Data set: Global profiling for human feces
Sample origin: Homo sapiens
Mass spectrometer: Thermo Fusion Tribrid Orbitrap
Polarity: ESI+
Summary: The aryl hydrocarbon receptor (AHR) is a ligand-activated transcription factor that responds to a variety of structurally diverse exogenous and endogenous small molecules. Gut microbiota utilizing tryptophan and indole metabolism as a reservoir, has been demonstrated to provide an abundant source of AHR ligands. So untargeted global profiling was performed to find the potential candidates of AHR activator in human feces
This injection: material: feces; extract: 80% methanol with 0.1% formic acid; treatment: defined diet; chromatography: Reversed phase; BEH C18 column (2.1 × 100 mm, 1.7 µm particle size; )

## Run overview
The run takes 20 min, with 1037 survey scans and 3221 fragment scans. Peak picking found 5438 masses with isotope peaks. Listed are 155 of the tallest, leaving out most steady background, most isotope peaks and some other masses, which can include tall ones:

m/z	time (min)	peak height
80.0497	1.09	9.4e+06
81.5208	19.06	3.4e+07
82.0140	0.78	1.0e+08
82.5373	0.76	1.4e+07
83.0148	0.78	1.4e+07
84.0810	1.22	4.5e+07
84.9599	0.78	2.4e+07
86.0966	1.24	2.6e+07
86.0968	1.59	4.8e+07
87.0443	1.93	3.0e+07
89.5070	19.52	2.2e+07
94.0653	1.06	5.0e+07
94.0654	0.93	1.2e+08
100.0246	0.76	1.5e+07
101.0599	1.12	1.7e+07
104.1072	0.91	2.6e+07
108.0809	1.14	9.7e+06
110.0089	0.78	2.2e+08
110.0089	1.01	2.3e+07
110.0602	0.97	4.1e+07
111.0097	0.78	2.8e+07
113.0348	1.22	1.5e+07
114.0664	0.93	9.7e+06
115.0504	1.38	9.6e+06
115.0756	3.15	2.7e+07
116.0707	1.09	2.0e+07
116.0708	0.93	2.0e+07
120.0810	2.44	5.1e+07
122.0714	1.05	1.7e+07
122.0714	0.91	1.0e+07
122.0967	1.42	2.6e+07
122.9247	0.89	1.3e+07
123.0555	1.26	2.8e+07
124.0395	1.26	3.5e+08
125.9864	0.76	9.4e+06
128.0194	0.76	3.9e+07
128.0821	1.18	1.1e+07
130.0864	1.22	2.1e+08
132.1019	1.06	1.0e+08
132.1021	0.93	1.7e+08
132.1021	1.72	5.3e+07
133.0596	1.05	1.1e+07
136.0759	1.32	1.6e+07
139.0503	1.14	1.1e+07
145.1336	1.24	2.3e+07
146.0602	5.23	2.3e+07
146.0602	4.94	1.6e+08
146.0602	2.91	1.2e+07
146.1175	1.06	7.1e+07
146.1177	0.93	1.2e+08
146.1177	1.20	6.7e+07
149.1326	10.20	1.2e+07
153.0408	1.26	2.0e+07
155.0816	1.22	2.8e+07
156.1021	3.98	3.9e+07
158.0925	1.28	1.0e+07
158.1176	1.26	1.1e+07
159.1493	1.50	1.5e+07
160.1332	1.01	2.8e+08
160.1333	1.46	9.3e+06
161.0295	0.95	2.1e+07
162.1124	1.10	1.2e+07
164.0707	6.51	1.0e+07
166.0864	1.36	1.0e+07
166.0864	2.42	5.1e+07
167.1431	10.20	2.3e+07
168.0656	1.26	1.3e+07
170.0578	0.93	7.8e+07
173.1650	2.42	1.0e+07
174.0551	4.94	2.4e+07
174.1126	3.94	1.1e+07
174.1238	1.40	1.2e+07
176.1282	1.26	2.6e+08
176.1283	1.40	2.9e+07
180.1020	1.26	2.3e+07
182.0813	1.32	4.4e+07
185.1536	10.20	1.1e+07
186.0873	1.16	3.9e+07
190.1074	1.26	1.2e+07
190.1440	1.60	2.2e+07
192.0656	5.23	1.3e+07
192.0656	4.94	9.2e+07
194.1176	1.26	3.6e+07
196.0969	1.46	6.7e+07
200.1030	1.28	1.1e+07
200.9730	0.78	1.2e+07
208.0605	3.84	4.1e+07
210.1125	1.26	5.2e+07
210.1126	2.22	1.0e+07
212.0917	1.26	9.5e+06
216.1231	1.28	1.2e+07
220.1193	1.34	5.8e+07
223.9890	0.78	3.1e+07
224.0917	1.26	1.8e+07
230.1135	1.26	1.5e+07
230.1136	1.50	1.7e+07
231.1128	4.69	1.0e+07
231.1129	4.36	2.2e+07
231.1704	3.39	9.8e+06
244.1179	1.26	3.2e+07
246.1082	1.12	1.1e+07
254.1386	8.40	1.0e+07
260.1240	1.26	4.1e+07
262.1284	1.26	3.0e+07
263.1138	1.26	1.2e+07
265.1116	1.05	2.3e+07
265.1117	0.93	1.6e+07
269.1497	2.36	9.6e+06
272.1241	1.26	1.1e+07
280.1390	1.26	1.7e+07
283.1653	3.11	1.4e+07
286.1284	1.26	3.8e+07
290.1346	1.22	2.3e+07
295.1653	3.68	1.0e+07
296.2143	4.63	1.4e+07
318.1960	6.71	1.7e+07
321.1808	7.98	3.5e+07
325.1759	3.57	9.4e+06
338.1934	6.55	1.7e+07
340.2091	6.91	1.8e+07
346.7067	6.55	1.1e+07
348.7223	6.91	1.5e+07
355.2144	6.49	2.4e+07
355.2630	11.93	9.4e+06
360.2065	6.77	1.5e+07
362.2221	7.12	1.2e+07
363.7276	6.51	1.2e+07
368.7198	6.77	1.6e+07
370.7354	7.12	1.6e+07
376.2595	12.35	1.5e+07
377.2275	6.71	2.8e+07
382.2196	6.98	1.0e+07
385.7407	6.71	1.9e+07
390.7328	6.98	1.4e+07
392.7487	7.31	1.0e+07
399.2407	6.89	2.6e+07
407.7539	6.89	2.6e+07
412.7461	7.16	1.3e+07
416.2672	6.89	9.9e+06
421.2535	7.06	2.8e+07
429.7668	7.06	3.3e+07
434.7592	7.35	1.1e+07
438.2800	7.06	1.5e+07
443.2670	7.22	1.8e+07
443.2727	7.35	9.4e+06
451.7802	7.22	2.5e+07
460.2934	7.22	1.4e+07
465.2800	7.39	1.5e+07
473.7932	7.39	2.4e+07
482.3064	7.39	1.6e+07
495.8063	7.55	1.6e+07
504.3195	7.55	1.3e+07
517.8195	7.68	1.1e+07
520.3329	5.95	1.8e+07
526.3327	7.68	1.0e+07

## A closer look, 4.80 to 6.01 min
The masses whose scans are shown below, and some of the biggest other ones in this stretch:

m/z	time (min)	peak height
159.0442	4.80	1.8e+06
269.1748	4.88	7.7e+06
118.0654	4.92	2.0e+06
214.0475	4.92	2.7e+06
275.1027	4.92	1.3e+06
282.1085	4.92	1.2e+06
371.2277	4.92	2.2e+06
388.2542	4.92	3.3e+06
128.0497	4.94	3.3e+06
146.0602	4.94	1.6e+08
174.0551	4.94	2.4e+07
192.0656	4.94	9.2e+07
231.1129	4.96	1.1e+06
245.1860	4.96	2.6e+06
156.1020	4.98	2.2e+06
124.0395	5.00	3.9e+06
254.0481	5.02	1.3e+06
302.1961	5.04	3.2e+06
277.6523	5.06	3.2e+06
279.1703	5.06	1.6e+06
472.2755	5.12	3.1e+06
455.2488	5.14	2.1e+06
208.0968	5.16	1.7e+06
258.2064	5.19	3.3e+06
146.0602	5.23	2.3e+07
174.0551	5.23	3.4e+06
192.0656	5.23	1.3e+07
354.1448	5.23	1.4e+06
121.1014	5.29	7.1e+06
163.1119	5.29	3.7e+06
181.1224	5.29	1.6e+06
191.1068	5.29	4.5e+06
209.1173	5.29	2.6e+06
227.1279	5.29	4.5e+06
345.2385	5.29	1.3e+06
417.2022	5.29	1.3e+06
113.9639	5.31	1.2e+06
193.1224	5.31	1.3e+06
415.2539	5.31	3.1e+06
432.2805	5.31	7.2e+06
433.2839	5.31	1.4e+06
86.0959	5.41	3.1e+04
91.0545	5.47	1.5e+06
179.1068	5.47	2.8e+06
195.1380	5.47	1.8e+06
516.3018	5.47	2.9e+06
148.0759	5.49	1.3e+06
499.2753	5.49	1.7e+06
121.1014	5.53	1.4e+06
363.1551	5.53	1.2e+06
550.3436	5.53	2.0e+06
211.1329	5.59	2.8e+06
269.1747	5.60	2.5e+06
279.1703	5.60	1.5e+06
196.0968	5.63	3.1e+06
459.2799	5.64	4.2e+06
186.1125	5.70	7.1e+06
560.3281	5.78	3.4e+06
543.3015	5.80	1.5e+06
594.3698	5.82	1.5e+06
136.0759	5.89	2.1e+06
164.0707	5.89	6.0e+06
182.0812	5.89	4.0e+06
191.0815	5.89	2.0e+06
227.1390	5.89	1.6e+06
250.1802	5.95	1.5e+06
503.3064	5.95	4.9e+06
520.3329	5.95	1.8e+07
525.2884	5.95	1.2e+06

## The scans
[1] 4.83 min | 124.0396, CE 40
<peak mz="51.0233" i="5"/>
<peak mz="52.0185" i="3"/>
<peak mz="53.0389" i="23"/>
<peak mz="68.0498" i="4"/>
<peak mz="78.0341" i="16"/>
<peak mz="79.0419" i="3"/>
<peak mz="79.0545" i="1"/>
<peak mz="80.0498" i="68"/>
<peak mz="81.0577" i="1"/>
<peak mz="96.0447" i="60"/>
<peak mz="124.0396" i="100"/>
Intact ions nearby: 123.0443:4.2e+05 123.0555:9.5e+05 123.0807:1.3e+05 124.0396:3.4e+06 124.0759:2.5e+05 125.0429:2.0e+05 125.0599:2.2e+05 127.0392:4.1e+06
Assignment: Neutral formula C6H5NO2 ([M+H]+); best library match nicotinic acid, SMILES O=C(O)c1cccnc1. The isomer Isonicotinic acid (O=C(O)c1ccncc1) fits about as well. Compound class: Organoheterocyclic compounds > Pyridines and derivatives.
Annotated peaks: 124.0396 C6H6NO2+ (precursor); 96.0447 C5H6NO+ loss of CO; 80.0498 C5H6N+ loss of CO2; 78.0341 C5H4N+ loss of CH2O2; 68.0498 C4H6N+ loss of C2O2; 53.0389 C4H5+ loss of C2HNO2; 52.0185 C3H2N+ loss of C3H4O2

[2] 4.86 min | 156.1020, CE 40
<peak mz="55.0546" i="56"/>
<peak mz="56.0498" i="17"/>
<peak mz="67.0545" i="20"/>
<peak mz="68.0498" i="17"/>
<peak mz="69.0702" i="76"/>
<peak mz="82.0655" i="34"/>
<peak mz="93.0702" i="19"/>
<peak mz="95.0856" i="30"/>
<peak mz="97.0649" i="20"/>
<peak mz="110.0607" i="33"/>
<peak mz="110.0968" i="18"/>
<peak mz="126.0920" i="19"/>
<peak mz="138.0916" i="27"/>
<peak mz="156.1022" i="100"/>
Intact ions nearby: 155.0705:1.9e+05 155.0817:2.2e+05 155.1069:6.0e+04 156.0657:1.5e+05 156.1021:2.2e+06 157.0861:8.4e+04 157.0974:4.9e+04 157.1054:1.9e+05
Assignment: The ion is C8H14NO2+. Estimated probability 0.99.
Annotated peaks: 156.1022 C8H14NO2+ (precursor); 138.0916 C8H12NO+ loss of H2O; 126.0920 C7H12NO+ loss of CH2O; 110.0968 C7H12N+ loss of CH2O2; 110.0607 C6H8NO+ loss of C2H6O; 97.0649 C6H9O+ loss of C2H5NO; 95.0856 C7H11+ loss of CH3NO2; 93.0702 C7H9+ loss of CH5NO2; 82.0655 C5H8N+ loss of C3H6O2; 69.0702 C5H9+ loss of C3H5NO2; 68.0498 C4H6N+ loss of C4H8O2; 67.0545 C5H7+ loss of C3H7NO2; 56.0498 C3H6N+ loss of C5H8O2; 55.0546 C4H7+ loss of C4H7NO2

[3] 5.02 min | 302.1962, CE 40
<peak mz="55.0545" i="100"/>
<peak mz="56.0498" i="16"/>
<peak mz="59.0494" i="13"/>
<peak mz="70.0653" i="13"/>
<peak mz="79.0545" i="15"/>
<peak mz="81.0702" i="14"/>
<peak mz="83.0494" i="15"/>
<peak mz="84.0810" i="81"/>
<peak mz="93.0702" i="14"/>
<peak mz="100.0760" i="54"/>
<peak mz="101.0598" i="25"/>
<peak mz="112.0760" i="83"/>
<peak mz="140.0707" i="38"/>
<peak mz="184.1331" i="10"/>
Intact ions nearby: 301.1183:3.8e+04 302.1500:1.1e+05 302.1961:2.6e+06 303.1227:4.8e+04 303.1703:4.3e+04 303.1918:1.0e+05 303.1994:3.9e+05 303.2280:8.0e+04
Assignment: Ion formula probably C15H28NO5+. This spectrum alone may not be enough to confirm it. Estimated probability 0.62.
Annotated peaks: 184.1331 C10H18NO2+ loss of C5H10O3; 140.0707 C7H10NO2+ loss of C8H18O3; 112.0760 C6H10NO+ loss of C9H18O4; 101.0598 C5H9O2+; 100.0760 C5H10NO+; 93.0702 C7H9+; 84.0810 C5H10N+; 83.0494 C5H7O+; 81.0702 C6H9+; 79.0545 C6H7+; 70.0653 C4H8N+; 59.0494 C3H7O+; 56.0498 C3H6N+; 55.0545 C4H7+

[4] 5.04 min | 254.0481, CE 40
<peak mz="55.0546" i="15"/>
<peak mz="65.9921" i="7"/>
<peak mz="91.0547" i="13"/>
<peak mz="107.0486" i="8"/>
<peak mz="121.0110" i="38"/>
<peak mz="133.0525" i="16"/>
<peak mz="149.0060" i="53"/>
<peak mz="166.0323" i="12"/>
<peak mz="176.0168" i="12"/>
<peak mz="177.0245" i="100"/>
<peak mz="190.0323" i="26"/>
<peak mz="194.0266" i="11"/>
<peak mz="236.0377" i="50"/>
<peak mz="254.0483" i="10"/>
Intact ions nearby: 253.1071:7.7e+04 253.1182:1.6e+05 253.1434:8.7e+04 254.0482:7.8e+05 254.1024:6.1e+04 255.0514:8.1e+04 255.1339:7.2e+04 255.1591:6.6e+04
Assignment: Mass differences fit H2O to 236.0377, C2H4O2 to 194.0266, CH2O2 + H2O to 190.0323. Ranked ion formulas (unconfirmed): C11H12NO4S+, score 0.84. The first would be C11H11NO4S as [M+H]+. Assuming C11H12NO4S+: assigned ions: 236.0377 C11H10NO3S+, 194.0266 C9H8NO2S+, 190.0323 C10H8NOS+, 176.0168 C9H6NOS+, 166.0323 C8H8NOS+, 149.0060 C8H5OS+, 121.0110 C7H5S+, 107.0486 C7H7O+, 91.0547 C7H7+, 55.0546 C4H7+. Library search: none.

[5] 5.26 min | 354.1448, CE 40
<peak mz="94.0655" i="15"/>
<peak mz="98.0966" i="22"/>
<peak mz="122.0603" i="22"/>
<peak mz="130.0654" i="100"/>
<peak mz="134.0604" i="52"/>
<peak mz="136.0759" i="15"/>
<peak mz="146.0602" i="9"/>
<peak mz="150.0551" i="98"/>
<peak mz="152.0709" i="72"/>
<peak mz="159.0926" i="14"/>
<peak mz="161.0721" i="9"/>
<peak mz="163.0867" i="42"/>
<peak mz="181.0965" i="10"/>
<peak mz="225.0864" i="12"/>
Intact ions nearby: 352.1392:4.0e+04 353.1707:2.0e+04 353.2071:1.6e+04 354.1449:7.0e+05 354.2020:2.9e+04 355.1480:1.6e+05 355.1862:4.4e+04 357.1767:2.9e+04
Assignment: Ion C19H20N3O4+, likely [M+H]+ of C19H19N3O4; structure open. Estimated probability 0.83.
Ranked candidates for C19H19N3O4 [M+H]+: 0.46 Cc1ncc(CO)c(C2NC(C(=O)O)Cc3c2[nH]c2ccccc32)c1O; 0.09 Cc1ncc(CO)c(C=NC(Cc2c[nH]c3ccccc23)C(=O)O)c1O; 0.03 O=C(O)C1=CC(=CC=NC(Cc2c[nH]c3ccccc23)C(=O)O)CCN1; 0.42 not listed
Annotated peaks: 163.0867 C9H11N2O+ loss of C10H9NO3; 161.0721 C9H9N2O+ loss of C10H11NO3; 159.0926 C10H11N2+ loss of C9H9NO4; 152.0709 C8H10NO2+; 150.0551 C8H8NO2+; 146.0602 C9H8NO+; 136.0759 C8H10NO+; 134.0604 C8H8NO+; 130.0654 C9H8N+; 122.0603 C7H8NO+; 98.0966 C6H12N+; 94.0655 C6H8N+

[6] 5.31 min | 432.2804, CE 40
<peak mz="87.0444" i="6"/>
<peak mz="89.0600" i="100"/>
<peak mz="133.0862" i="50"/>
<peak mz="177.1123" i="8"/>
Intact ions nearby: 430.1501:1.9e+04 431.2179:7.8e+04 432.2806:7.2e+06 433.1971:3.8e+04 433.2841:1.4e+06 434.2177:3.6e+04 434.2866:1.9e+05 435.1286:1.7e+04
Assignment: Likely Nonaethylene glycol, OCCOCCOCCOCCOCCOCCOCCOCCOCCO (C18H38O10, [M+NH4]+). Estimated probability 0.87. Likely class: Organooxygen compounds.
Ranked candidates for C18H38O10 [M+NH4]+: 0.87 Nonaethylene glycol, OCCOCCOCCOCCOCCOCCOCCOCCOCCO; 0.13 not listed
Annotated peaks: 177.1123 C8H17O4+ from *CCOCCOCCOCCO; 133.0862 C6H13O3+ from *CCOCCOCCO; 89.0600 C4H9O2+ from *CCOCCO; 87.0444 C4H7O2+

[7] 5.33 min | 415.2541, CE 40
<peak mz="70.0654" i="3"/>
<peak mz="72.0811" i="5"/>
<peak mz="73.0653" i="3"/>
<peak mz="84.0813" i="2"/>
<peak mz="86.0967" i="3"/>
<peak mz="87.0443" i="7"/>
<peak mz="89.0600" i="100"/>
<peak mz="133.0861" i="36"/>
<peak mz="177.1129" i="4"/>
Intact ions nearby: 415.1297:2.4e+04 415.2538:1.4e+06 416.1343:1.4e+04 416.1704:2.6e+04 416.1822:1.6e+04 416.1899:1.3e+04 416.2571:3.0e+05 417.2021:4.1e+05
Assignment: Appears at about the same time as scan 6, and the two masses fit one molecule, C18H38O10, as [M+NH4]+ there and [M+H]+ here. Nonaethylene glycol, OCCOCCOCCOCCOCCOCCOCCOCCOCCO; C18H38O10, [M+H]+. No standard was run. Estimated probability 0.90. Likely class: Organooxygen compounds.
Ranked candidates for C18H38O10 [M+H]+: 0.90 Nonaethylene glycol, OCCOCCOCCOCCOCCOCCOCCOCCOCCO; 0.10 not listed
Annotated peaks: 177.1129 C8H17O4+ from *CCOCCOCCOCCO; 133.0861 C6H13O3+ from *CCOCCOCCO; 89.0600 C4H9O2+ from *CCOCCO; 87.0443 C4H7O2+

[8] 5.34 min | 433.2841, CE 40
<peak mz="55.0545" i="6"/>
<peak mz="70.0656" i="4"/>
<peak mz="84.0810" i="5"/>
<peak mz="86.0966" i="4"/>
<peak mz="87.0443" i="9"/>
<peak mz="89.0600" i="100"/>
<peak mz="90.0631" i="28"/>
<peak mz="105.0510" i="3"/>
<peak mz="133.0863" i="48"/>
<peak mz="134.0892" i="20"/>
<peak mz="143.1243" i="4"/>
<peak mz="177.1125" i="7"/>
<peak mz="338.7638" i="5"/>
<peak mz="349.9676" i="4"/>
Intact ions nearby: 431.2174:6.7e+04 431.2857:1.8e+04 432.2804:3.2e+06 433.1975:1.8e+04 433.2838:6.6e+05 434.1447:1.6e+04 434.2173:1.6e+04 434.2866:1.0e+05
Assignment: Likely Nonaethylene glycol, OCCOCCOCCOCCOCCOCCOCCOCCOCCO (C18H38O10, [M+NH4]+). Estimated probability 0.82. Likely class: Organooxygen compounds. What was isolated is the M+1 isotope of that ion.

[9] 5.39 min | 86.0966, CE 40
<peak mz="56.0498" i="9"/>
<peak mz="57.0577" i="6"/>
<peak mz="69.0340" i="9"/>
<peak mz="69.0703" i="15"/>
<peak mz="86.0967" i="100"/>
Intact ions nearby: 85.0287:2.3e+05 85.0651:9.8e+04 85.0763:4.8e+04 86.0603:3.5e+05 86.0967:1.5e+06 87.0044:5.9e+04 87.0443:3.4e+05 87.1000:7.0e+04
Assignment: Ion C5H12N+, likely [M+H]+ of C5H11N; structure open. Estimated probability 0.71.
Annotated peaks: 86.0967 C5H12N+ (precursor); 69.0703 C5H9+ loss of NH3; 56.0498 C3H6N+ loss of C2H6

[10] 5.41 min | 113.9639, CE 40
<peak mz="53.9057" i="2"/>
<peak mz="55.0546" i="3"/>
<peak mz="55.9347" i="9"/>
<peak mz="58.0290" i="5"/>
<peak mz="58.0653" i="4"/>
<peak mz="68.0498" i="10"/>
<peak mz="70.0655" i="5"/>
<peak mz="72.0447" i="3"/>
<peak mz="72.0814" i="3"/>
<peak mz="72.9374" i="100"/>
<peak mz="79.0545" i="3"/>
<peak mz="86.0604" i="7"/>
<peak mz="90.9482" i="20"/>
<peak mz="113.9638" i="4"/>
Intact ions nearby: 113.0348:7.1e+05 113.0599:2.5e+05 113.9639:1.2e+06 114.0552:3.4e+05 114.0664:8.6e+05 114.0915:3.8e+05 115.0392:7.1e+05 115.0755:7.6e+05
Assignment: Probably not a sample metabolite as such: iron adduct ion, FeC2H4NO+. Estimated probability 0.97. The spectrum may be mixed.

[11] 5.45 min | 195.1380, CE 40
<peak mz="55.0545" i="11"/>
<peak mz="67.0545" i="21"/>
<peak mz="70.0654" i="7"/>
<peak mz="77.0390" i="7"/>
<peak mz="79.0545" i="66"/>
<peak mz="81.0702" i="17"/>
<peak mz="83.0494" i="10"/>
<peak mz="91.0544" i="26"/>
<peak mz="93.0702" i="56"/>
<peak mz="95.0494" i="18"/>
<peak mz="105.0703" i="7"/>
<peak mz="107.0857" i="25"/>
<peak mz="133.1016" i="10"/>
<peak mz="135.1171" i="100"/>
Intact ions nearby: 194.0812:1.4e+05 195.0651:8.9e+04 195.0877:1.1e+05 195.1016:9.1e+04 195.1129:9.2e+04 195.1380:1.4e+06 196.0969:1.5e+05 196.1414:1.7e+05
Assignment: The ion is C12H19O2+. Estimated probability 1.00.
Annotated peaks: 135.1171 C10H15+ loss of C2H4O2; 133.1016 C10H13+ loss of C2H6O2; 107.0857 C8H11+ loss of C4H8O2; 105.0703 C8H9+ loss of C4H10O2; 95.0494 C6H7O+ loss of C6H12O; 93.0702 C7H9+ loss of C5H10O2; 91.0544 C7H7+ loss of C5H12O2; 83.0494 C5H7O+ loss of C7H12O; 81.0702 C6H9+ loss of C6H10O2; 79.0545 C6H7+ loss of C6H12O2; 77.0390 C6H5+ loss of C6H14O2; 67.0545 C5H7+ loss of C7H12O2; 55.0545 C4H7+ loss of C8H12O2

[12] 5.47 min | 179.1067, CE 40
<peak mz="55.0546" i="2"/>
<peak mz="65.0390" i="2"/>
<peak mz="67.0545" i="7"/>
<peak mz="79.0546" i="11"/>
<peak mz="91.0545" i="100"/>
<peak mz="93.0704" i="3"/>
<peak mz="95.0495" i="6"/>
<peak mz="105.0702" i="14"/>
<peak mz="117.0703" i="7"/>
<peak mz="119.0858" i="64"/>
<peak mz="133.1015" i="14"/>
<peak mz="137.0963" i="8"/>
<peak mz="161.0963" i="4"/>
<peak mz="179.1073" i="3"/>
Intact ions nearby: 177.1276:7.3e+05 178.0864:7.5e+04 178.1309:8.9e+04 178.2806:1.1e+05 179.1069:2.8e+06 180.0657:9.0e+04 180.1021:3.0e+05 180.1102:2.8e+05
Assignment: The ion is C11H15O2+. Estimated probability 1.00.
Annotated peaks: 179.1073 C11H15O2+ (precursor); 137.0963 C9H13O+ loss of C2H2O; 133.1015 C10H13+ loss of CH2O2; 119.0858 C9H11+ loss of C2H4O2; 117.0703 C9H9+ loss of C2H6O2; 105.0702 C8H9+ loss of C3H6O2; 95.0495 C6H7O+ loss of C5H8O; 91.0545 C7H7+ loss of C4H8O2; 79.0546 C6H7+ loss of C5H8O2; 67.0545 C5H7+ loss of C6H8O2

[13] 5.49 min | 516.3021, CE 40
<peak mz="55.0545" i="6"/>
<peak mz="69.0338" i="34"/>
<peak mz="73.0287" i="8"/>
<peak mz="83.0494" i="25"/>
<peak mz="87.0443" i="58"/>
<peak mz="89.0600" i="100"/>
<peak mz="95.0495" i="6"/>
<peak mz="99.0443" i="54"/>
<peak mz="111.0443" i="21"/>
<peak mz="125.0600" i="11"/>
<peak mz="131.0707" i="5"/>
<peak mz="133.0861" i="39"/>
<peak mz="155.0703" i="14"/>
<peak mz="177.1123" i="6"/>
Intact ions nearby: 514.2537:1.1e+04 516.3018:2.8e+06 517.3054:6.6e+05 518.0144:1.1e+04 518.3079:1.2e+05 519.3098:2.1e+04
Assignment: Ion formula probably C22H46NO12+. Estimated probability 0.69.
Ranked candidates for C22H42O12 [M+NH4]+: 0.28 OCCOCCOCCOCCOC1COC2C(OCCOCCOCCOCCO)COC12; 0.06 O=C(CCCCC(=O)OCCOCCOCCOCCO)OCCOCCOCCOCCO; 0.03 OCCOCCOCCOCCOCCOC1COC2C(OCCOCCOCCO)COC12 (in silico); 0.63 not listed
Annotated peaks: 177.1123 C8H17O4+; 155.0703 C8H11O3+; 133.0861 C6H13O3+; 131.0707 C6H11O3+; 125.0600 C7H9O2+; 111.0443 C6H7O2+; 99.0443 C5H7O2+; 95.0495 C6H7O+; 89.0600 C4H9O2+; 87.0443 C4H7O2+; 83.0494 C5H7O+; 73.0287 C3H5O2+; 69.0338 C4H5O+; 55.0545 C4H7+

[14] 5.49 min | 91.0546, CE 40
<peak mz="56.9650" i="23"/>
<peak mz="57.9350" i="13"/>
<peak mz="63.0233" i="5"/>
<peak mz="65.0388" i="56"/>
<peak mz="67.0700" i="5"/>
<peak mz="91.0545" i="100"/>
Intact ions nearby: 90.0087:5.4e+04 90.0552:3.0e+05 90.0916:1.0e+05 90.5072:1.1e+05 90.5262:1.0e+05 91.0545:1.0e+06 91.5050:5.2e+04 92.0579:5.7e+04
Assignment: Appears at about the same time as scan 11, whose fragments include this mass, so it may be a piece formed before the scan. Without that clue: The ion is C7H7+. This scan alone may not settle the call. Estimated probability 0.97.
Annotated peaks: 91.0545 C7H7+ (precursor); 65.0388 C5H5+ loss of C2H2; 63.0233 C5H3+ loss of C2H4

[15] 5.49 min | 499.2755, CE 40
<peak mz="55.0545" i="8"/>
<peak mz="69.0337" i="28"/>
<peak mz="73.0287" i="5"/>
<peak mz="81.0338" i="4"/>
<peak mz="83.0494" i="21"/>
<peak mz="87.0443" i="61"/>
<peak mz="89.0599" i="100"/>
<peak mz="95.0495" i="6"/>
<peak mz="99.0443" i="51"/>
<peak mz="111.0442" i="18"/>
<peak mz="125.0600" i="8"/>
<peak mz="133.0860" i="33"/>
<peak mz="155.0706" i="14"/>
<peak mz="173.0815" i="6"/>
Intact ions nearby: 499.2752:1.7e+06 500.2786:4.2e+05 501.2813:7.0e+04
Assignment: Ion C22H43O12+, likely [M+H]+ of C22H42O12; structure open. Estimated probability 0.94.
Ranked candidates for C22H42O12 [M+H]+: 0.43 OCCOCCOCCOCCOC1COC2C(OCCOCCOCCOCCO)COC12; 0.11 O=C(CCCCC(=O)OCCOCCOCCOCCO)OCCOCCOCCOCCO; 0.46 not listed
Annotated peaks: 173.0815 C8H13O4+; 155.0706 C8H11O3+; 133.0860 C6H13O3+; 125.0600 C7H9O2+; 111.0442 C6H7O2+; 99.0443 C5H7O2+; 95.0495 C6H7O+; 89.0599 C4H9O2+; 87.0443 C4H7O2+; 83.0494 C5H7O+; 81.0338 C5H5O+; 73.0287 C3H5O2+; 69.0337 C4H5O+; 55.0545 C4H7+

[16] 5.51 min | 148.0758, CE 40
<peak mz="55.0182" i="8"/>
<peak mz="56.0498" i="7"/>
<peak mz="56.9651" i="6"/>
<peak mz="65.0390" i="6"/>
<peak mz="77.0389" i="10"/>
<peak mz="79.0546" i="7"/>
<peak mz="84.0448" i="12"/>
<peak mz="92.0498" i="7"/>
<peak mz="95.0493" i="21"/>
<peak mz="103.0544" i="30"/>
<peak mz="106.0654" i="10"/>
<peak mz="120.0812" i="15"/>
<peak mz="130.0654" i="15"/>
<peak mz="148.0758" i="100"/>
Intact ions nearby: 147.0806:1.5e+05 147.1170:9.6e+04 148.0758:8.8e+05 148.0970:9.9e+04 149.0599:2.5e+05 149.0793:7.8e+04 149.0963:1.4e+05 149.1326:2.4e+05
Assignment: The ion is C9H10NO+. Estimated probability 1.00.
Annotated peaks: 148.0758 C9H10NO+ (precursor); 130.0654 C9H8N+ loss of H2O; 120.0812 C8H10N+ loss of CO; 106.0654 C7H8N+ loss of C2H2O; 103.0544 C8H7+ loss of CH3NO; 95.0493 C6H7O+ loss of C3H3N; 92.0498 C6H6N+ loss of C3H4O; 84.0448 C4H6NO+ loss of C5H4; 79.0546 C6H7+ loss of C3H3NO; 77.0389 C6H5+ loss of C3H5NO; 65.0390 C5H5+ loss of C4H5NO; 56.0498 C3H6N+ loss of C6H4O; 55.0182 C3H3O+ loss of C6H7N

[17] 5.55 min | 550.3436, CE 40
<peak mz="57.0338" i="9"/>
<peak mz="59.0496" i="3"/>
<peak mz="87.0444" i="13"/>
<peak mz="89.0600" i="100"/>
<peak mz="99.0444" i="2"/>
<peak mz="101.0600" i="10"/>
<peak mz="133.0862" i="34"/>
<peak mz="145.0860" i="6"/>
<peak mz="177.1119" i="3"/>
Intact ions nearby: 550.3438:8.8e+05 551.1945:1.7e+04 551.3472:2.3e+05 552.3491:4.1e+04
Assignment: [M+NH4]+ of C23H48O13; a weak lead is OCCOCCOCCOCC(COCCOCCO)(COCCOCCO)COCCOCCO or something close to it. Estimated probability 0.51.
Annotated peaks: 145.0860 C7H13O3+; 133.0862 C6H13O3+; 101.0600 C5H9O2+; 89.0600 C4H9O2+; 87.0444 C4H7O2+; 57.0338 C3H5O+

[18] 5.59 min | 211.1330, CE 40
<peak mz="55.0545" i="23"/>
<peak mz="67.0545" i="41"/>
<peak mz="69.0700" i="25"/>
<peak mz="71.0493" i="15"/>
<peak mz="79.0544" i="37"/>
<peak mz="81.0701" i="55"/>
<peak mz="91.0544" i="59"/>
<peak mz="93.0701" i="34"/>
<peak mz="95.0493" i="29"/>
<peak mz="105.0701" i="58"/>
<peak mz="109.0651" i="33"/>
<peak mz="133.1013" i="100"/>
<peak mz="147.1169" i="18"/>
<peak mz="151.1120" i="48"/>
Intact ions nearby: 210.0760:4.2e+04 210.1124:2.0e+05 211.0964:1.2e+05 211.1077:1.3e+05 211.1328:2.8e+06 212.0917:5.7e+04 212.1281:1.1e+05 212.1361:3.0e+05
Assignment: Level 2: Jasmonic acid | C12H18O3 | [M+H]+ | CCC=CCC1C(=O)CCC1CC(=O)O. Belongs to Lipids and lipid-like molecules / Fatty Acyls.
Annotated peaks: 151.1120 C10H15O+ from *C1CCC(=O)C1CC=CCC; 147.1169 C11H15+ loss of CH2O2 + H2O; 133.1013 C10H13+ loss of C2H6O3; 109.0651 C7H9O+ loss of C5H10O2; 105.0701 C8H9+ loss of C4H10O3; 95.0493 C6H7O+ loss of C6H12O2; 93.0701 C7H9+ loss of C5H10O3; 91.0544 C7H7+ loss of C5H12O3; 81.0701 C6H9+ loss of C6H10O3; 79.0544 C6H7+ loss of C6H12O3; 71.0493 C4H7O+ loss of C8H12O2; 69.0700 C5H9+ from *CC=CCC; 67.0545 C5H7+ loss of C7H12O3; 55.0545 C4H7+ from *C=CCC

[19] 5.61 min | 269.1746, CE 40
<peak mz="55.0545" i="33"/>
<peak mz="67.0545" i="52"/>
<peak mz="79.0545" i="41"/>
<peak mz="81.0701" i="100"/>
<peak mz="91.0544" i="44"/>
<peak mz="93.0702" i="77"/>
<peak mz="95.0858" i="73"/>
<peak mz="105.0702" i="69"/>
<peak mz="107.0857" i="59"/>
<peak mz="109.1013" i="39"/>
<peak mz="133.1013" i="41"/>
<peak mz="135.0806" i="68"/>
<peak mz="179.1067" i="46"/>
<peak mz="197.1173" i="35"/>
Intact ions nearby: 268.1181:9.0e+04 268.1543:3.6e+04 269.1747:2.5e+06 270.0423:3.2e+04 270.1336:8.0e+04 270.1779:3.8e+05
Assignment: The ion is C15H25O4+. Estimated probability 1.00.
Annotated peaks: 197.1173 C11H17O3+ loss of C4H8O; 179.1067 C11H15O2+ loss of C4H10O2; 135.0806 C9H11O+ loss of C6H14O3; 133.1013 C10H13+ loss of C5H12O4; 109.1013 C8H13+ loss of C7H12O4; 107.0857 C8H11+ loss of C7H14O4; 105.0702 C8H9+ loss of C7H16O4; 95.0858 C7H11+ loss of C8H14O4; 93.0702 C7H9+ loss of C8H16O4; 91.0544 C7H7+ loss of C8H18O4; 81.0701 C6H9+ loss of C9H16O4; 79.0545 C6H7+ loss of C9H18O4; 67.0545 C5H7+; 55.0545 C4H7+

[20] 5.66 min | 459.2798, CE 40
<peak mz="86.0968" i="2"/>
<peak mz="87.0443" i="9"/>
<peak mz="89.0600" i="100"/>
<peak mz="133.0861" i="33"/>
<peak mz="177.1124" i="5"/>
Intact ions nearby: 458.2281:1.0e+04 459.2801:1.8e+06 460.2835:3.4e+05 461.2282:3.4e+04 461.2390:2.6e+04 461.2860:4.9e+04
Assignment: decaethylene glycol, OCCOCCOCCOCCOCCOCCOCCOCCOCCOCCO; C20H42O11, [M+H]+. No standard was run. Estimated probability 0.92. Likely class: Organooxygen compounds.
Ranked candidates for C20H42O11 [M+H]+: 0.92 decaethylene glycol, OCCOCCOCCOCCOCCOCCOCCOCCOCCOCCO; 0.08 not listed
Annotated peaks: 177.1124 C8H17O4+ from *CCOCCOCCOCCO; 133.0861 C6H13O3+ from *CCOCCOCCO; 89.0600 C4H9O2+ from *CCOCCO; 87.0443 C4H7O2+

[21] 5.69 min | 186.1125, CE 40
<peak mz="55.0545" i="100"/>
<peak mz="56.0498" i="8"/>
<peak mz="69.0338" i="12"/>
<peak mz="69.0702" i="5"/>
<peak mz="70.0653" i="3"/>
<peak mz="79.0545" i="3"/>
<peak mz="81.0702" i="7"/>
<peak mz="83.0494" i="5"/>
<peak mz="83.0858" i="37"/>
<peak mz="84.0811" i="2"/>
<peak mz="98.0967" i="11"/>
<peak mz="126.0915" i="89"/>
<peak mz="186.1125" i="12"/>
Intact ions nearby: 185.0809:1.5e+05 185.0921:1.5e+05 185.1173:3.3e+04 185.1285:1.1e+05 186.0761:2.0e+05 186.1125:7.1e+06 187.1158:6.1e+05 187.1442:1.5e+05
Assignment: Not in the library, but it fragments like Levetiracetam acid (CCC(C(=O)O)N1CCCC1=O) offset by +14.0157 = +CH2. That gives C9H15NO3 ([M+H]+). Treat the relationship as a lead only.
Annotated peaks: 186.1125 C9H16NO3+ (precursor); 126.0915 C7H12NO+ loss of C2H4O2; 98.0967 C6H12N+ loss of C3H4O3; 84.0811 C5H10N+ loss of C4H6O3; 83.0858 C6H11+ loss of C3H5NO3; 83.0494 C5H7O+ loss of C4H9NO2; 70.0653 C4H8N+ loss of C5H8O3; 69.0702 C5H9+ loss of C4H7NO3; 69.0338 C4H5O+ loss of C5H11NO2; 56.0498 C3H6N+ loss of C6H10O3; 55.0545 C4H7+ loss of C5H9NO3

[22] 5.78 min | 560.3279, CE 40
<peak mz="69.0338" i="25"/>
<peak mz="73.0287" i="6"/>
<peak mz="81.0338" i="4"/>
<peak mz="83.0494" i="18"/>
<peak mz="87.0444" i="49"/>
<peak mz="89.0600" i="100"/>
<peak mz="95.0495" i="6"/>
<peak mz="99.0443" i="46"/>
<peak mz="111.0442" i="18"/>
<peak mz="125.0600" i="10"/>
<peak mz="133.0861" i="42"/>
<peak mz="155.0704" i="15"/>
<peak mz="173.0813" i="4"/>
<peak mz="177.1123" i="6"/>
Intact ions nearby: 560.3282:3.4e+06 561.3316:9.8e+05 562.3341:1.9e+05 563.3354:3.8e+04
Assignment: Ion C24H50NO13+, likely [M+NH4]+ of C24H46O13; structure open. Estimated probability 0.98.
Annotated peaks: 177.1123 C8H17O4+; 173.0813 C8H13O4+; 155.0704 C8H11O3+; 133.0861 C6H13O3+; 125.0600 C7H9O2+; 111.0442 C6H7O2+; 99.0443 C5H7O2+; 95.0495 C6H7O+; 89.0600 C4H9O2+; 87.0444 C4H7O2+; 83.0494 C5H7O+; 81.0338 C5H5O+; 73.0287 C3H5O2+; 69.0338 C4H5O+

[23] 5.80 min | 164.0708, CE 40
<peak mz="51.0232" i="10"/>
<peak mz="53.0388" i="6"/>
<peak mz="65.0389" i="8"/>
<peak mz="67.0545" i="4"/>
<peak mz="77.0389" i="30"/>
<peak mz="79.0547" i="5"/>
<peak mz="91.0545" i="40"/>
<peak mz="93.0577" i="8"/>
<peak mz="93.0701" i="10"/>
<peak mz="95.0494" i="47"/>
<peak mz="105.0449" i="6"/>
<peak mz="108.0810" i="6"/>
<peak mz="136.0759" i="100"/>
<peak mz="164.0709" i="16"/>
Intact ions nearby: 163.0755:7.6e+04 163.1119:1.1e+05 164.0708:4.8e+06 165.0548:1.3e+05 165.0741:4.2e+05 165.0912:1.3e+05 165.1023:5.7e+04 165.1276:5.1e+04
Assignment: The ion is C9H10NO2+. Estimated probability 1.00.
Annotated peaks: 164.0709 C9H10NO2+ (precursor); 136.0759 C8H10NO+ loss of CO; 108.0810 C7H10N+ loss of C2O2; 95.0494 C6H7O+ loss of C3H3NO; 93.0701 C7H9+ loss of C2HNO2; 91.0545 C7H7+ loss of C2H3NO2; 79.0547 C6H7+ loss of C3H3NO2; 77.0389 C6H5+ loss of C3H5NO2; 65.0389 C5H5+ loss of C4H5NO2; 53.0388 C4H5+ loss of C5H5NO2; 51.0232 C4H3+ loss of C5H7NO2

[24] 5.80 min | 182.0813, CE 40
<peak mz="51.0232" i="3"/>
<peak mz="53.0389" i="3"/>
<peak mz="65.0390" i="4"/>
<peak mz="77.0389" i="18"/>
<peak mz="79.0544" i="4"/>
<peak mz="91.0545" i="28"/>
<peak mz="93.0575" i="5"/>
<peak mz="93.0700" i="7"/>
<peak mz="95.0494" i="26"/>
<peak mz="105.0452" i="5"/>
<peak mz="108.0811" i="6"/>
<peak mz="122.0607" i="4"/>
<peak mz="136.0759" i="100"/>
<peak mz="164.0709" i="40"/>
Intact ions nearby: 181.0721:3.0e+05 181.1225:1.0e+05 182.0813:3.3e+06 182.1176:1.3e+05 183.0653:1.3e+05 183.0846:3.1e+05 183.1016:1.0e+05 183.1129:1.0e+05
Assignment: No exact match. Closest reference: p-coumaric acid, O=C(O)C=Cc1ccc(O)cc1 ([M+H]+ 165.0546), shifted by +17.0265 (+H3N). Ion formula C9H12NO3+. The link is tentative.
Annotated peaks: 164.0709 C9H10NO2+ loss of H2O; 136.0759 C8H10NO+ loss of CH2O2; 108.0811 C7H10N+ loss of C2H2O3; 95.0494 C6H7O+ loss of C3H5NO2; 91.0545 C7H7+ loss of C2H5NO3; 65.0390 C5H5+ loss of C4H7NO3

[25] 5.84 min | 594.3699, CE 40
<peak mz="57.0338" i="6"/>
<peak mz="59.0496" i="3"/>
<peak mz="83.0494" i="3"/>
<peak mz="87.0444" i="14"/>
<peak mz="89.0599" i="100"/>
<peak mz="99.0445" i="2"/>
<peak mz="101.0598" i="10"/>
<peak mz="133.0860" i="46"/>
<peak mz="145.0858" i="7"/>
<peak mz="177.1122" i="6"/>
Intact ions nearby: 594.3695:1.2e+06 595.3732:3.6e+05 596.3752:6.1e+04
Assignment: Ion C25H56NO14+, likely [M+NH4]+ of C25H52O14; structure open. Estimated probability 0.97. Likely class: Glycerolipids.
Ranked candidates for C25H52O14 [M+NH4]+: 0.07 OCCOCCOCCOCCOCCOCCOCC(O)COCCOCCOCCOCCOCCO (in silico); 0.05 OCCOCCOCCOCCOCCOCCOCCOCCOCCOCCOCCOCC(O)CO (in silico); 0.04 COC(O)COCCOCCOCCOCCOCCOCCOCCOCCOCCOCCOCCO; 0.03 OCCOCCOCCOCCOCCOCCOCCOCC(O)COCCOCCOCCOCCO (in silico); 0.81 not listed
Annotated peaks: 177.1122 C8H17O4+; 145.0858 C7H13O3+; 133.0860 C6H13O3+; 101.0598 C5H9O2+; 89.0599 C4H9O2+; 87.0444 C4H7O2+; 57.0338 C3H5O+

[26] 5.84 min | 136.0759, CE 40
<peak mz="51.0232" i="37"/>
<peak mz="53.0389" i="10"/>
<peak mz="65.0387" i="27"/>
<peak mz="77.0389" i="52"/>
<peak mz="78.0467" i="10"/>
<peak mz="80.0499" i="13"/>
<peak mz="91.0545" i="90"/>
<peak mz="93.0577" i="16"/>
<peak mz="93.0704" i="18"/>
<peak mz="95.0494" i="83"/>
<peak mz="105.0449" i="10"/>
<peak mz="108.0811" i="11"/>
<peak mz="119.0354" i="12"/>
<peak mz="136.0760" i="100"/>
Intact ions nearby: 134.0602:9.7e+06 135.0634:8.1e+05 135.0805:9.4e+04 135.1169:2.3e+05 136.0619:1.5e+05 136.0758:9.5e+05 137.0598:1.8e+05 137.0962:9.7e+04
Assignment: The ion is C8H10NO+. Estimated probability 1.00.
Annotated peaks: 136.0760 C8H10NO+ (precursor); 108.0811 C7H10N+ loss of CO; 95.0494 C6H7O+ loss of C2H3N; 93.0704 C7H9+ loss of HNCO; 91.0545 C7H7+ loss of CH3NO; 80.0499 C5H6N+ loss of C3H4O; 78.0467 C6H6+•; 77.0389 C6H5+ loss of C2H5NO; 65.0387 C5H5+ loss of C3H5NO; 53.0389 C4H5+ loss of C4H5NO; 51.0232 C4H3+ loss of C4H7NO

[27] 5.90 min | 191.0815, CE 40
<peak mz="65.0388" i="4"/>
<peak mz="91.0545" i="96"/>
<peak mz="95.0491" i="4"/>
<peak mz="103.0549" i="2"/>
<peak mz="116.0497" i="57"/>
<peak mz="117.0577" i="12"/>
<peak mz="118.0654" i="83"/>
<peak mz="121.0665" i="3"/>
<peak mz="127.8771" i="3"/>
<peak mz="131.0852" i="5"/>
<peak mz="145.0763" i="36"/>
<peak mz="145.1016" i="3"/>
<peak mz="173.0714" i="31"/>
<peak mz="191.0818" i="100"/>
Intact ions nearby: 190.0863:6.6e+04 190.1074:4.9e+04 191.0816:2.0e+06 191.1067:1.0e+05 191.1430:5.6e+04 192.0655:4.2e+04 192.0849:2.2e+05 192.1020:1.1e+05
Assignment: Ion C10H11N2O2+, likely [M+H]+ of C10H10N2O2; structure open. Estimated probability 0.89.
Ranked candidates for C10H10N2O2 [M+H]+: 0.12 6,7-dimethyl-1,4-dihydroquinoxaline-2,3-dione, Cc1cc2[nH]c(=O)c(=O)[nH]c2cc1C; 0.88 not listed
Annotated peaks: 191.0818 C10H11N2O2+ (precursor); 173.0714 C10H9N2O+ loss of H2O; 145.0763 C9H9N2+ loss of CH2O2; 118.0654 C8H8N+ loss of C2H3NO2; 117.0577 C8H7N+•; 116.0497 C8H6N+ loss of C2H5NO2; 91.0545 C7H7+ loss of C3H4N2O2; 65.0388 C5H5+ loss of C5H6N2O2

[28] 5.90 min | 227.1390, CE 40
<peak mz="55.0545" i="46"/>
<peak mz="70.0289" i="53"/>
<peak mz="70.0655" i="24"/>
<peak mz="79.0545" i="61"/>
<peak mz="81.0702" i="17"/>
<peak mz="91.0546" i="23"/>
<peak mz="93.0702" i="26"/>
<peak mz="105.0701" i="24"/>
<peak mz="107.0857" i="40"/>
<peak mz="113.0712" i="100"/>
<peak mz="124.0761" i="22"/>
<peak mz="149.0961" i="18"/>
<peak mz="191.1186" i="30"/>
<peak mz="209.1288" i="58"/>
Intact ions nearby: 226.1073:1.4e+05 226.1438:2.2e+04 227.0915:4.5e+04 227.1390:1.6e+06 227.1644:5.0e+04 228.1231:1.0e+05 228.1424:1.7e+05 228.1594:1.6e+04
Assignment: Ion formula probably C11H19N2O3+. Estimated probability 0.80.
Annotated peaks: 209.1288 C11H17N2O2+ loss of H2O; 191.1186 C11H15N2O+ loss of 2 H2O; 149.0961 C10H13O+ loss of CH6N2O2; 124.0761 C7H10NO+ loss of C4H9NO2; 113.0712 C5H9N2O+ loss of C6H10O2; 107.0857 C8H11+ loss of C3H8N2O3; 105.0701 C8H9+ loss of C3H10N2O3; 93.0702 C7H9+ loss of C4H10N2O3; 91.0546 C7H7+ loss of C4H12N2O3; 81.0702 C6H9+ loss of C5H10N2O3; 79.0545 C6H7+ loss of C5H12N2O3; 70.0655 C4H8N+ loss of C7H11NO3; 70.0289 C3H4NO+ loss of C8H15NO2; 55.0545 C4H7+ loss of C7H12N2O3

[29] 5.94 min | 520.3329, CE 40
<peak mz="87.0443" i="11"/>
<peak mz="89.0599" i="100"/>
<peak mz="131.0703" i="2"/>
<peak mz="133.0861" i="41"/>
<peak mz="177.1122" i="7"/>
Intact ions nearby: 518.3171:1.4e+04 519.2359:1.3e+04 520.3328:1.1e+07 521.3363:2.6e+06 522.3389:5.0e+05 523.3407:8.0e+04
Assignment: Neutral formula C22H46O12 ([M+NH4]+); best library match undecaethylene glycol, SMILES OCCOCCOCCOCCOCCOCCOCCOCCOCCOCCOCCO. Class: Organooxygen compounds.
Annotated peaks: 177.1122 C8H17O4+ from *CCOCCOCCOCCO; 133.0861 C6H13O3+ from *CCOCCOCCO; 131.0703 C6H11O3+; 89.0599 C4H9O2+ from *CCOCCO; 87.0443 C4H7O2+

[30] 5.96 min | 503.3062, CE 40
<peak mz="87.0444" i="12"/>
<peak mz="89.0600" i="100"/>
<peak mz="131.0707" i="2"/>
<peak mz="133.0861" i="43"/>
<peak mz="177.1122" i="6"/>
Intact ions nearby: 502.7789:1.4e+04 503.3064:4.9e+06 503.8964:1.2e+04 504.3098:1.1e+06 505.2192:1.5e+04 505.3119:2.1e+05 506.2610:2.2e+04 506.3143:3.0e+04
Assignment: Elutes with scan 29, and the two masses fit one molecule, C22H46O12, as [M+NH4]+ there and [M+H]+ here. Neutral formula C22H46O12 ([M+H]+); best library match undecaethylene glycol, SMILES OCCOCCOCCOCCOCCOCCOCCOCCOCCOCCOCCO. Class: Organooxygen compounds.
Annotated peaks: 177.1122 C8H17O4+ from *CCOCCOCCOCCO; 133.0861 C6H13O3+ from *CCOCCOCCO; 131.0707 C6H11O3+; 89.0600 C4H9O2+ from *CCOCCO; 87.0444 C4H7O2+

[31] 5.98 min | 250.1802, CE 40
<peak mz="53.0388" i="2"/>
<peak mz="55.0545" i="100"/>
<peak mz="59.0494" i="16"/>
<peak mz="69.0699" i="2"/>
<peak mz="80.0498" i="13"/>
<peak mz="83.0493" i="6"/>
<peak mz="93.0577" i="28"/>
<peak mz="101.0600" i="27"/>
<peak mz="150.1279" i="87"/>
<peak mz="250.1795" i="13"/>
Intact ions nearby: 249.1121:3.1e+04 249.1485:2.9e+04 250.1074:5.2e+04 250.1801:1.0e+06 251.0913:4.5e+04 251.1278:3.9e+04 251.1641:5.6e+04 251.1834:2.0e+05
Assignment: The ion is C15H24NO2+. Estimated probability 1.00.
Annotated peaks: 250.1795 C15H24NO2+ (precursor); 150.1279 C10H16N+ loss of C5H8O2; 101.0600 C5H9O2+ loss of C10H15N; 93.0577 C6H7N+•; 83.0493 C5H7O+ loss of C10H17NO; 80.0498 C5H6N+ loss of C10H18O2; 59.0494 C3H7O+ loss of C12H17NO; 55.0545 C4H7+ loss of C11H17NO2

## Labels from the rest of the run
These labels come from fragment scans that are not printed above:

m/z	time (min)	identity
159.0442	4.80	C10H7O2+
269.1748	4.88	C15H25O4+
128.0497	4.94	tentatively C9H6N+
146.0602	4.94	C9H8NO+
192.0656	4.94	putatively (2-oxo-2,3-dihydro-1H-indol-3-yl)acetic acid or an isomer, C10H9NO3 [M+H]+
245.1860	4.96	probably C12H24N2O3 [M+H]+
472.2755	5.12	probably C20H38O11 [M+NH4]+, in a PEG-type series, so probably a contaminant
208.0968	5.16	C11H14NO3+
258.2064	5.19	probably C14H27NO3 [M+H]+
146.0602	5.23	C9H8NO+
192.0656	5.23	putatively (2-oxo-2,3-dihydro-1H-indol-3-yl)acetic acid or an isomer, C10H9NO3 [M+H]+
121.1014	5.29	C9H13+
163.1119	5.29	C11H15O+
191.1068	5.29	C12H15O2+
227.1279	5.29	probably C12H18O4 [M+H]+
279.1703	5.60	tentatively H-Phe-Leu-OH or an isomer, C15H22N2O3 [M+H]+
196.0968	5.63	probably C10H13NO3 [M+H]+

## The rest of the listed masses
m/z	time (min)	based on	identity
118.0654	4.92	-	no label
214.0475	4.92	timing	probably [M+Na]+ of the molecule that gives 192.0656 (putatively (2-oxo-2,3-dihydro-1H-indol-3-yl)acetic acid or an isomer)
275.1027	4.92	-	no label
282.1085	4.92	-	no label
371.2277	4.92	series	likely a PEG-type polymer or detergent, in a series with steps of C2H4O
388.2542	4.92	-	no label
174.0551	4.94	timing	probably [M+H-H2O]+ of the molecule that gives 192.0656 (putatively (2-oxo-2,3-dihydro-1H-indol-3-yl)acetic acid or an isomer)
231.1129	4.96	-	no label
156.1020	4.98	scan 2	C8H14NO2+
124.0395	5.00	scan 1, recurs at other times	putatively nicotinic acid or an isomer, C6H5NO2 [M+H]+ (perhaps background, or a peak's tail)
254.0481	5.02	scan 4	no label
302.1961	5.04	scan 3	tentatively C15H28NO5+
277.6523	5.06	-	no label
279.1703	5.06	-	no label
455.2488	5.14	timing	probably [M+H]+ of the molecule that gives 472.2755 (C20H38O11), in a PEG-type series, so probably a contaminant
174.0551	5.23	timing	probably [M+H-H2O]+ of the molecule that gives 192.0656 (putatively (2-oxo-2,3-dihydro-1H-indol-3-yl)acetic acid or an isomer)
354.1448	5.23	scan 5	probably C19H19N3O4 [M+H]+
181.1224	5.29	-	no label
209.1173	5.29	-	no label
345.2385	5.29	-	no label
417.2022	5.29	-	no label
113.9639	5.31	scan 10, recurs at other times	probably an iron adduct ion (perhaps background, or a peak's tail)
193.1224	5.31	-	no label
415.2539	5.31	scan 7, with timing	probably [M+H]+ of the molecule that gives 432.2805 (likely Nonaethylene glycol), usually a lab contaminant
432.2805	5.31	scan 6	likely Nonaethylene glycol, C18H38O10 [M+NH4]+, usually a lab contaminant
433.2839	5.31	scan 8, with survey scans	probably an isotope peak of 432.2805
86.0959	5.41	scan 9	probably C5H11N [M+H]+
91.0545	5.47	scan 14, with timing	C7H7+, probably an in-source fragment of the molecule that gives 179.1068 (C11H15O2+)
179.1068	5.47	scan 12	C11H15O2+
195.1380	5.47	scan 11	C12H19O2+
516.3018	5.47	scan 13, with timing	probably [M+NH4]+ of the molecule that gives 499.2753 (C22H42O12), in a PEG-type series, so probably a contaminant
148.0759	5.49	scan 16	C9H10NO+
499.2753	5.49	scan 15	probably C22H42O12 [M+H]+, in a PEG-type series, so probably a contaminant
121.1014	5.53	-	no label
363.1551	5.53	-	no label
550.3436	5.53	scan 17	tentatively OCCOCCOCCOCC(COCCOCCO)(COCCOCCO)COCCOCCO or an isomer, C23H48O13 [M+NH4]+, usually a lab contaminant
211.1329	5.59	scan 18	putatively Jasmonic acid, C12H18O3 [M+H]+
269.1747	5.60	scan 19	C15H25O4+
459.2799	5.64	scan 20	decaethylene glycol, C20H42O11 [M+H]+, usually a lab contaminant
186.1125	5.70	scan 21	probably C9H15NO3 [M+H]+
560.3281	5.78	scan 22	probably C24H46O13 [M+NH4]+, in a PEG-type series, so probably a contaminant
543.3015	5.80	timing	probably [M+H]+ of the molecule that gives 560.3281 (C24H46O13), in a PEG-type series, so probably a contaminant
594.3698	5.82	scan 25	probably C25H52O14 [M+NH4]+
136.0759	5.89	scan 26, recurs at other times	C8H10NO+ (perhaps background, or a peak's tail)
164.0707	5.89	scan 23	C9H10NO2+
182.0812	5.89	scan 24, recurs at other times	C9H12NO3+ (perhaps background, or a peak's tail)
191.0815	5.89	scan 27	probably C10H10N2O2 [M+H]+
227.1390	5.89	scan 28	tentatively C11H19N2O3+
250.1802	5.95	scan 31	C15H24NO2+
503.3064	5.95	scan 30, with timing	probably [M+H]+ of the molecule that gives 520.3329 (putatively undecaethylene glycol), usually a lab contaminant
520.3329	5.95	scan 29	putatively undecaethylene glycol, C22H46O12 [M+NH4]+, usually a lab contaminant
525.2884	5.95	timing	probably [M+Na]+ of the molecule that gives 520.3329 (putatively undecaethylene glycol), usually a lab contaminant

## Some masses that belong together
- At 4.94 min, 3 masses probably come from one molecule, putatively (2-oxo-2,3-dihydro-1H-indol-3-yl)acetic acid or an isomer (C10H9NO3): 192.0656 [M+H]+, 214.0475 [M+Na]+ and 174.0551 [M+H-H2O]+.
- At 5.12 min, 2 masses probably come from one molecule, C20H38O11, in a PEG-type series, so probably a contaminant: 472.2755 [M+NH4]+ and 455.2488 [M+H]+.
- At 5.23 min, 2 masses probably come from one molecule, putatively (2-oxo-2,3-dihydro-1H-indol-3-yl)acetic acid or an isomer (C10H9NO3): 192.0656 [M+H]+ and 174.0551 [M+H-H2O]+.
- At 5.31 min, 2 masses probably come from one molecule, likely Nonaethylene glycol (C18H38O10), usually a lab contaminant: 432.2805 [M+NH4]+ and 415.2539 [M+H]+.
- At 5.49 min, 2 masses probably come from one molecule, C22H42O12, in a PEG-type series, so probably a contaminant: 499.2753 [M+H]+ and 516.3018 [M+NH4]+.
- At 5.78 min, 2 masses probably come from one molecule, C24H46O13, in a PEG-type series, so probably a contaminant: 560.3281 [M+NH4]+ and 543.3015 [M+H]+.
- At 5.95 min, 3 masses probably come from one molecule, putatively undecaethylene glycol (C22H46O12), usually a lab contaminant: 520.3329 [M+NH4]+, 503.3064 [M+H]+ and 525.2884 [M+Na]+.